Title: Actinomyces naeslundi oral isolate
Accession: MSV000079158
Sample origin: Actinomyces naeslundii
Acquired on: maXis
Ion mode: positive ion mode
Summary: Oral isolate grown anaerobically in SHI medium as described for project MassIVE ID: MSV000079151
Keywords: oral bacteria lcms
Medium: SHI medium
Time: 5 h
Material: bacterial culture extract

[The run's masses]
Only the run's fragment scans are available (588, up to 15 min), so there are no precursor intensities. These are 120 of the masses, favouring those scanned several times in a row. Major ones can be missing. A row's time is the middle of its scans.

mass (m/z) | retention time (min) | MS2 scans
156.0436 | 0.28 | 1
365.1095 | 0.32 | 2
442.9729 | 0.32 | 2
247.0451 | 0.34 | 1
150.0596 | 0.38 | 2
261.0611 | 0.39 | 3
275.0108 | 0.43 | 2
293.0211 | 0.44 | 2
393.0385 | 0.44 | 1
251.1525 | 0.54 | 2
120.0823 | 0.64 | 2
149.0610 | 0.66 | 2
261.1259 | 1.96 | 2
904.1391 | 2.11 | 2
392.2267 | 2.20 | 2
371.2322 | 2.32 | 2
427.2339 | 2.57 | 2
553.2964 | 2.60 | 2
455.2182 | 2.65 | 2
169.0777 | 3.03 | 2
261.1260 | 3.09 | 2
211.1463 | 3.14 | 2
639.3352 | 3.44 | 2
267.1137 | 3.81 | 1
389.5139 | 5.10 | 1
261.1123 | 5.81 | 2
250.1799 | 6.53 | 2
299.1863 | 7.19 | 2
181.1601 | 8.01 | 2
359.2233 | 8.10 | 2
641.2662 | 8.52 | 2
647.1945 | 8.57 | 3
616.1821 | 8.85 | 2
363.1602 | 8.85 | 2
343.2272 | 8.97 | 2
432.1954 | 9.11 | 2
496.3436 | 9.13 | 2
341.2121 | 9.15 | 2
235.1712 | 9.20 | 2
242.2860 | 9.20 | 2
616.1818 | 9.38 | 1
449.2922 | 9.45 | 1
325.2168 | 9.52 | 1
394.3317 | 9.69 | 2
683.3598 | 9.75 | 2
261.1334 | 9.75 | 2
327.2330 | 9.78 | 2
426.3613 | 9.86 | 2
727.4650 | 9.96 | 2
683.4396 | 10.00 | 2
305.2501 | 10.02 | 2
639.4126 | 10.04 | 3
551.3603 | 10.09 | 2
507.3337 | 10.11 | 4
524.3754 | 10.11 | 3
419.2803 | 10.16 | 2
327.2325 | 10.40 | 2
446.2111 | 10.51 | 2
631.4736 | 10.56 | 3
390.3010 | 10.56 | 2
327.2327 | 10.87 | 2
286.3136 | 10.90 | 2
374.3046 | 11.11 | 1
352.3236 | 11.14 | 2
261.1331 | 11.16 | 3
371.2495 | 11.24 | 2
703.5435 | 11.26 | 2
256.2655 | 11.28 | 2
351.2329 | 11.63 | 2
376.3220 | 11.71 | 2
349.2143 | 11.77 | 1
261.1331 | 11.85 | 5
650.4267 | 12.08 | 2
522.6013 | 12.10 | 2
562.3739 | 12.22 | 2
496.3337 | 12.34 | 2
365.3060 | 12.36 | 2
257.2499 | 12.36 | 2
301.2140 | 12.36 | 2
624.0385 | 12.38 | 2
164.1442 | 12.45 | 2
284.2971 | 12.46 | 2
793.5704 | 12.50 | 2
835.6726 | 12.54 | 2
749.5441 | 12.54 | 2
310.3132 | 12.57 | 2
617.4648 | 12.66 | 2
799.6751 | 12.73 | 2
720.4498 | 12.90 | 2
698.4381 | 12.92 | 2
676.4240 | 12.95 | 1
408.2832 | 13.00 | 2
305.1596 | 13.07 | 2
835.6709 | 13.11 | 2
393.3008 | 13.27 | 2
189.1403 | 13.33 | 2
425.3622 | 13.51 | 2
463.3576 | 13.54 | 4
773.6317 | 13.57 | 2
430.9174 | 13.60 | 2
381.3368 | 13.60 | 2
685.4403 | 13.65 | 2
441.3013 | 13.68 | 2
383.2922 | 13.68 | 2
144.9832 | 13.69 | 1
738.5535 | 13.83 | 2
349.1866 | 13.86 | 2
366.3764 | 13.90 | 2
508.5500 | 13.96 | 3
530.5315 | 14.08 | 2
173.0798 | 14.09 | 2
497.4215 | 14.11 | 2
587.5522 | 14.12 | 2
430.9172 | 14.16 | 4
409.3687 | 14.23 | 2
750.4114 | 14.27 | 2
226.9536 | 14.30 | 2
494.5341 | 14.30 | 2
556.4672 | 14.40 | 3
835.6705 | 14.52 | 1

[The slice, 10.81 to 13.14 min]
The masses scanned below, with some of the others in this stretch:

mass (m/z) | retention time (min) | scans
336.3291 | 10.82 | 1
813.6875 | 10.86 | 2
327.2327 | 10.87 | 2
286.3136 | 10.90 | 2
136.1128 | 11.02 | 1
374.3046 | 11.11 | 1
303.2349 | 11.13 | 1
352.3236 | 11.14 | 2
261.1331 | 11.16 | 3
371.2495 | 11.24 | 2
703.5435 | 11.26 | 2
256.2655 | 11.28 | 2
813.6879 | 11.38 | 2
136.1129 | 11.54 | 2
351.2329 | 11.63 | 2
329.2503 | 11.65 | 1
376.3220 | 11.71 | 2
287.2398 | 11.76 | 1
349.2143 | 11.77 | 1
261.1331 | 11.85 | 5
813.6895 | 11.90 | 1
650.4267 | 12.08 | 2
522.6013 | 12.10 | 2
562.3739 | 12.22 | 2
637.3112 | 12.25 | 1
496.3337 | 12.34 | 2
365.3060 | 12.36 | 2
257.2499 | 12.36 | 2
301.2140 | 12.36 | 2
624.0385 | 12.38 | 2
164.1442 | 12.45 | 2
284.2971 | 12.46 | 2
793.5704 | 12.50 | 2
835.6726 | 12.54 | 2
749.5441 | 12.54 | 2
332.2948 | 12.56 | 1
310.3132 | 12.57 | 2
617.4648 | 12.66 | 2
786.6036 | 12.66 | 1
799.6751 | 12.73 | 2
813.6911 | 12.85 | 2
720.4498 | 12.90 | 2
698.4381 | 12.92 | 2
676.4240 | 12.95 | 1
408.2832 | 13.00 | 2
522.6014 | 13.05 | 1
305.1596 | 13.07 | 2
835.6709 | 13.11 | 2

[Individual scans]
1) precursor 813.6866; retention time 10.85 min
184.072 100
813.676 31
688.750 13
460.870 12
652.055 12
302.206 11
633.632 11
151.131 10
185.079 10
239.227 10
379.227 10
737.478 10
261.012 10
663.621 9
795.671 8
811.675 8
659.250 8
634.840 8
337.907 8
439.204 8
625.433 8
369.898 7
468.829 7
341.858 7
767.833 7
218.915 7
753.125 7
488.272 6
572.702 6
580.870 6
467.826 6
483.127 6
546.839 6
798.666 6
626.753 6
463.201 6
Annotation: Likely the lipid SM 42:2;O2 (C47H93N2O6P, [M+H]+).
Assigned peaks: 184.072 C5H15NO4P+ | 633.632 C46H81+ | 795.671 C47H92N2O5P+ (loss of H2O) | 813.676 precursor

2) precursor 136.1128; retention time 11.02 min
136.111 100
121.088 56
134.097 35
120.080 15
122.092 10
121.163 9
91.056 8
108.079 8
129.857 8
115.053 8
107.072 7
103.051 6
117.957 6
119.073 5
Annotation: Composition C9H14N+; not identified further.

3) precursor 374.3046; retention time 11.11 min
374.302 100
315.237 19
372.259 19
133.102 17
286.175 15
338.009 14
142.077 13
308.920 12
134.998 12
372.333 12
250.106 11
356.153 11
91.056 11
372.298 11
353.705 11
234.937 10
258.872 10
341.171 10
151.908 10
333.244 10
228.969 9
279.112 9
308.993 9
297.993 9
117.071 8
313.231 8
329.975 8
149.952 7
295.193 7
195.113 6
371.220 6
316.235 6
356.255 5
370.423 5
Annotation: Best ion formula, uncertain: C22H41NNaO2+. This ion alone may not settle the call. Much of the strong signal is not assigned to this ion.

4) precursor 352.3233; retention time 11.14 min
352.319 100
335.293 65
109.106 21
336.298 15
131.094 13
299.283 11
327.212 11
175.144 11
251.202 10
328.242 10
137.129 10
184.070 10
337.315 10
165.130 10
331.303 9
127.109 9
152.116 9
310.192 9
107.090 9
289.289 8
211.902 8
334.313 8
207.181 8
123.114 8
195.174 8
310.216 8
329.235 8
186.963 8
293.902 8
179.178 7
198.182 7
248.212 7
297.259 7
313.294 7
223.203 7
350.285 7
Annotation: Best ion formula, uncertain: C22H42NO2+.

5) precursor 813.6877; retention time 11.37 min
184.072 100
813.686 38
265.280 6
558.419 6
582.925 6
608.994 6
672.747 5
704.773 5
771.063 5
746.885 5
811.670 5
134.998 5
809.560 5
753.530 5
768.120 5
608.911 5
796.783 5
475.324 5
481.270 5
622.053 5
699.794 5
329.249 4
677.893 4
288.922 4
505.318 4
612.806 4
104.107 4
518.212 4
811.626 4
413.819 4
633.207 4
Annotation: Likely formula C47H93N2O6P ([M+H]+, ion C47H94N2O6P+).
Assigned peaks: 104.107 C5H14NO+ | 184.072 C5H15NO4P+ | 813.686 precursor

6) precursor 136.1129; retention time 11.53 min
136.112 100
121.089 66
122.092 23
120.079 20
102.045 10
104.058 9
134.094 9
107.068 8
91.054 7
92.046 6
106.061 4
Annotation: Composition C9H14N+; not identified further. Likely class: Pyridines and derivatives. This scan alone may not settle the call.
Assigned peaks: 91.054 C7H7+ (loss of C2H7N) | 120.079 C8H10N+ (loss of CH4) | 121.089 C8H11N+• | 136.112 precursor

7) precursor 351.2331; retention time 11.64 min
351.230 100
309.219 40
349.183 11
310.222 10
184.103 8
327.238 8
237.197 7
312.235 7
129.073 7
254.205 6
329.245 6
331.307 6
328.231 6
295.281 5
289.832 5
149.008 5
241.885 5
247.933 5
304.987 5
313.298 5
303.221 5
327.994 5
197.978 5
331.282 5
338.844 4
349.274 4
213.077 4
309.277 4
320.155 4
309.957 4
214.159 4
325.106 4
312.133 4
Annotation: Best ion formula, uncertain: C22H32NaO2+. This ion alone may not settle the call.

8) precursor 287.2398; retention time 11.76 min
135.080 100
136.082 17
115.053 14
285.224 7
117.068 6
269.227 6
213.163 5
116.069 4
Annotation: Best ion formula, uncertain: C20H31O+. This ion alone may not settle the call.
Assigned peaks: 115.053 C9H7+ | 135.080 C9H11O+ | 213.163 C16H21+ (loss of C4H10O)

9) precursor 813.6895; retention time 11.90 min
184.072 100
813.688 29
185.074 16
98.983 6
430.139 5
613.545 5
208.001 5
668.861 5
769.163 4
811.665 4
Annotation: Likely formula C47H93N2O6P ([M+H]+, ion C47H94N2O6P+). Likely class: Sphingolipids.
Assigned peaks: 98.983 H4O4P+ | 184.072 C5H15NO4P+ | 208.001 C5H7NO6P+ | 813.688 precursor

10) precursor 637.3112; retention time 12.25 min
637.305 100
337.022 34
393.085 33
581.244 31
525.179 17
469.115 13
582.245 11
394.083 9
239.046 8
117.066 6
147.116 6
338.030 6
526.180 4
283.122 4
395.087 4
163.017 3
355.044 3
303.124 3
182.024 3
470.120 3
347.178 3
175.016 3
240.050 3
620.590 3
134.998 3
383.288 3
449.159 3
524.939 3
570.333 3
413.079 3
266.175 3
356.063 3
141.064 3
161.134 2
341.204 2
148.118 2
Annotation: Best ion formula, uncertain: C33H51O8P2+.
Assigned peaks: 147.116 C11H15+ | 239.046 C11H12O4P+ | 337.022 C11H15O8P2+ | 338.030 C11H16O8P2+• | 347.178 C27H23+ | 393.085 C15H23O8P2+ | 469.115 C21H27O8P2+ | 525.179 C25H35O8P2+ | 637.305 precursor
Chance of each structure for C33H50O8P2 [M+H]+: CC(C)(C)c1ccc(OP2(=O)OCC3(CO2)COP(=O)(Oc2ccc(C(C)(C)C)cc2C(C)(C)C)OC3)c(C(C)(C)C)c1, p=47% | something else, p=53%

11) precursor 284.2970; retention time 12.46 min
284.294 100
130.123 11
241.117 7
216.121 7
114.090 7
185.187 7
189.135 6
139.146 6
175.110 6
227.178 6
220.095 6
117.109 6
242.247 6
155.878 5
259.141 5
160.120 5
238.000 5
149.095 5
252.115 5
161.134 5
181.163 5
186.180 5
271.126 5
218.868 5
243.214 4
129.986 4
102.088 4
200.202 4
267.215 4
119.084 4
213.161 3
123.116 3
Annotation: Best ion formula, uncertain: C18H38NO+. This scan alone may not settle the call.

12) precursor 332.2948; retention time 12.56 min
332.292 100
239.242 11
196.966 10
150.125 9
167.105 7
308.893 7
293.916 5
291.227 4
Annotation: Best ion formula, uncertain: C20H39NNaO+. This ion alone may not settle the call.

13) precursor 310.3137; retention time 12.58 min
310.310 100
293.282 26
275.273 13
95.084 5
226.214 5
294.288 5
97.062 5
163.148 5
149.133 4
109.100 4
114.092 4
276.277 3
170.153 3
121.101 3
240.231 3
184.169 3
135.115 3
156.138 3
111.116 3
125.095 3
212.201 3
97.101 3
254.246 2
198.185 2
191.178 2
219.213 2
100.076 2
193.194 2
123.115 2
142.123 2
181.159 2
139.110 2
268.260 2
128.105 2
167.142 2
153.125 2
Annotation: A weak lead: FA 20:1 amide, C20H39NO, [M+H]+. This scan alone may not settle the call.
Assigned peaks: 97.101 C7H13+ | 100.076 C5H10NO+ | 109.100 C8H13+ | 111.116 C8H15+ | 121.101 C9H13+ | 125.095 C8H13O+ | 139.110 C9H15O+ | 142.123 C8H16NO+ | 149.133 C11H17+ | 156.138 C9H18NO+ | 163.148 C12H19+ | 167.142 C11H19O+ | 170.153 C10H20NO+ | 181.159 C12H21O+ | 184.169 C11H22NO+ | 193.194 C14H25+ | 198.185 C12H24NO+ | 240.231 C15H30NO+ (loss of C5H10) | 254.246 C16H32NO+ (loss of C4H8) | 275.273 C20H35+ (loss of H2O + NH3) | 293.282 C20H37O+ (loss of NH3) | 310.310 precursor

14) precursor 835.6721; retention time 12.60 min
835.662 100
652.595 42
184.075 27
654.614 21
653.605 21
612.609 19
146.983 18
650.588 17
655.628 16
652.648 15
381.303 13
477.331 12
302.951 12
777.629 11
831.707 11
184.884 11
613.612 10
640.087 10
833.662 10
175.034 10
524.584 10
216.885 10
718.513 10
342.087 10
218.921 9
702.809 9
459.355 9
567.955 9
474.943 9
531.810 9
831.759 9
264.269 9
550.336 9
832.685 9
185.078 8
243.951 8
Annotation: Best ion formula, uncertain: C47H93N2NaO6P+. This ion alone may not settle the call.

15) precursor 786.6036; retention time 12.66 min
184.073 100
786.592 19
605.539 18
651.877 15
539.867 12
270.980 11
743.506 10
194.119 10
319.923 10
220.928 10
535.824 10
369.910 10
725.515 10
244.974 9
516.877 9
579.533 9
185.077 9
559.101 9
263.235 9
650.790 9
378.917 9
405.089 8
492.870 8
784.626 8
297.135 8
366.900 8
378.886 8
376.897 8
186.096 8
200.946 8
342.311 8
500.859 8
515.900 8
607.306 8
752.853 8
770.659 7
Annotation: Best ion formula, uncertain: C44H85NO8P+.
Assigned peaks: 184.073 C5H15NO4P+ | 263.235 C18H31O+ | 579.533 C37H71O4+ | 786.592 precursor

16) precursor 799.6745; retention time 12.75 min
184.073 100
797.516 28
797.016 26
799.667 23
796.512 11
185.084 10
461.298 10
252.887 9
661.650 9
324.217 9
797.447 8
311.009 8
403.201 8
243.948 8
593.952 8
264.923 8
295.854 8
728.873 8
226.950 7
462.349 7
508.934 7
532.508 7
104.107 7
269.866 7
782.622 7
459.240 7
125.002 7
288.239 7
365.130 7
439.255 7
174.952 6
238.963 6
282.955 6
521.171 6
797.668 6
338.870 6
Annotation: Best ion formula, uncertain: C46H92N2O6P+.
Assigned peaks: 104.107 C5H14NO+ | 184.073 C5H15NO4P+ | 532.508 C35H66NO2+ | 799.667 precursor

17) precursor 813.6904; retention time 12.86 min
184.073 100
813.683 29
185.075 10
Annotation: Likely formula C47H93N2O6P ([M+H]+, ion C47H94N2O6P+). Likely class: Sphingolipids.
Assigned peaks: 184.073 C5H15NO4P+ | 813.683 precursor

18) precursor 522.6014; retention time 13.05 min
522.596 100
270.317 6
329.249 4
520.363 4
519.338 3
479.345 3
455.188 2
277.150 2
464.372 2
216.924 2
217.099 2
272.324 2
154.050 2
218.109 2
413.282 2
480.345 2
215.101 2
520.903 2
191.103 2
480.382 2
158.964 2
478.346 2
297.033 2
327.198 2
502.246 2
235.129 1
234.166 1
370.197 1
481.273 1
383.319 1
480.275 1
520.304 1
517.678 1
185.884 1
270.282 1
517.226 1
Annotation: Best ion formula, uncertain: C36H76N+. This scan alone may not settle the call.

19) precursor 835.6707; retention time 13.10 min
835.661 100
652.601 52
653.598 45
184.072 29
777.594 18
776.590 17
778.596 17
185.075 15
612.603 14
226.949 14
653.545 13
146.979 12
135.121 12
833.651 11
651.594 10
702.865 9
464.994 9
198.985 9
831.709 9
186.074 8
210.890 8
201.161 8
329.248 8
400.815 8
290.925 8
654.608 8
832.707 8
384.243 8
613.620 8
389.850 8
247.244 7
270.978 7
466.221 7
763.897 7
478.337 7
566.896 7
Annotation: Best ion formula, uncertain: C47H93N2NaO6P+.
Assigned peaks: 329.248 C22H33O2+ | 652.601 C44H78NO2+ | 776.590 C44H84NNaO6P+ (loss of C3H9N) | 835.661 precursor

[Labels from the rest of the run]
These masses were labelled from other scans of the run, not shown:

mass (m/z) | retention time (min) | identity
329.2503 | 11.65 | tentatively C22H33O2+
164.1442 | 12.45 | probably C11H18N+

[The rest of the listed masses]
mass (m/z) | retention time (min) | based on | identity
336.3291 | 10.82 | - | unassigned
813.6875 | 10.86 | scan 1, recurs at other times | likely SM 42:2;O2, C47H93N2O6P [M+H]+ (perhaps background, or a peak's tail)
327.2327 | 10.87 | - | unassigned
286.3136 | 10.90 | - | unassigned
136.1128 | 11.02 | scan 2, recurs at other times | probably C9H14N+ (perhaps background, or a peak's tail)
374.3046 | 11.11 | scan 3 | tentatively C22H41NNaO2+ (the spectrum may be mixed)
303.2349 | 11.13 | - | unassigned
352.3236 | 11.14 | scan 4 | tentatively C22H42NO2+
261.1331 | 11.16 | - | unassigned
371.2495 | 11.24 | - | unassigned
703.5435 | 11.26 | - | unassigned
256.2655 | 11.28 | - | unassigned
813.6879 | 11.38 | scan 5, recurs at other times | probably C47H93N2O6P [M+H]+ (perhaps background, or a peak's tail)
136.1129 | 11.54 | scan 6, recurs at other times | probably C9H14N+ (perhaps background, or a peak's tail)
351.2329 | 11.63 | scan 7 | tentatively C22H32NaO2+
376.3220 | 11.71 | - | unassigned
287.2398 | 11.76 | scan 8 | tentatively C20H31O+
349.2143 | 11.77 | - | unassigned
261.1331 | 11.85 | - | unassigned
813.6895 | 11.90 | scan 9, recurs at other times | probably C47H93N2O6P [M+H]+ (perhaps background, or a peak's tail)
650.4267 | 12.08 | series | likely a PEG-type polymer or detergent, in a series with steps of C2H4O
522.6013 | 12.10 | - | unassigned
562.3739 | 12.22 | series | likely a PEG-type polymer or detergent, in a series with steps of C2H4O
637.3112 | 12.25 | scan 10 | tentatively C33H51O8P2+
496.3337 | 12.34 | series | likely a PEG-type polymer or detergent, in a series with steps of C2H4O
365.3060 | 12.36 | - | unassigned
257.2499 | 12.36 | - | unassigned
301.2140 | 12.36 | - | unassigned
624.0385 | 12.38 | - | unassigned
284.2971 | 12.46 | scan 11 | tentatively C18H38NO+
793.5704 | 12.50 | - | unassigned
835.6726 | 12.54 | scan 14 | tentatively C47H93N2NaO6P+
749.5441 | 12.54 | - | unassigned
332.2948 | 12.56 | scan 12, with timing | probably [M+Na]+ of the molecule that gives 310.3132 (tentatively FA 20:1 amide)
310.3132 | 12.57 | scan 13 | tentatively FA 20:1 amide, C20H39NO [M+H]+
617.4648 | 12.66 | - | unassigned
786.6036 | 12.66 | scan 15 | tentatively C44H85NO8P+
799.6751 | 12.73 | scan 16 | tentatively C46H92N2O6P+
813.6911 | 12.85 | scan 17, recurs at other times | probably C47H93N2O6P [M+H]+ (perhaps background, or a peak's tail)
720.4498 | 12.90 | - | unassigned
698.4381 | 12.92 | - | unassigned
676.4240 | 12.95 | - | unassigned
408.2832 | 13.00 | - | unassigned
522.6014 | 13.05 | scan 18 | tentatively C36H76N+
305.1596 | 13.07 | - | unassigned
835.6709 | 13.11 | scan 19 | tentatively C47H93N2NaO6P+

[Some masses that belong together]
- At 12.57 min, 2 masses probably come from one molecule, tentatively FA 20:1 amide (C20H39NO): 310.3132 [M+H]+ and 332.2948 [M+Na]+.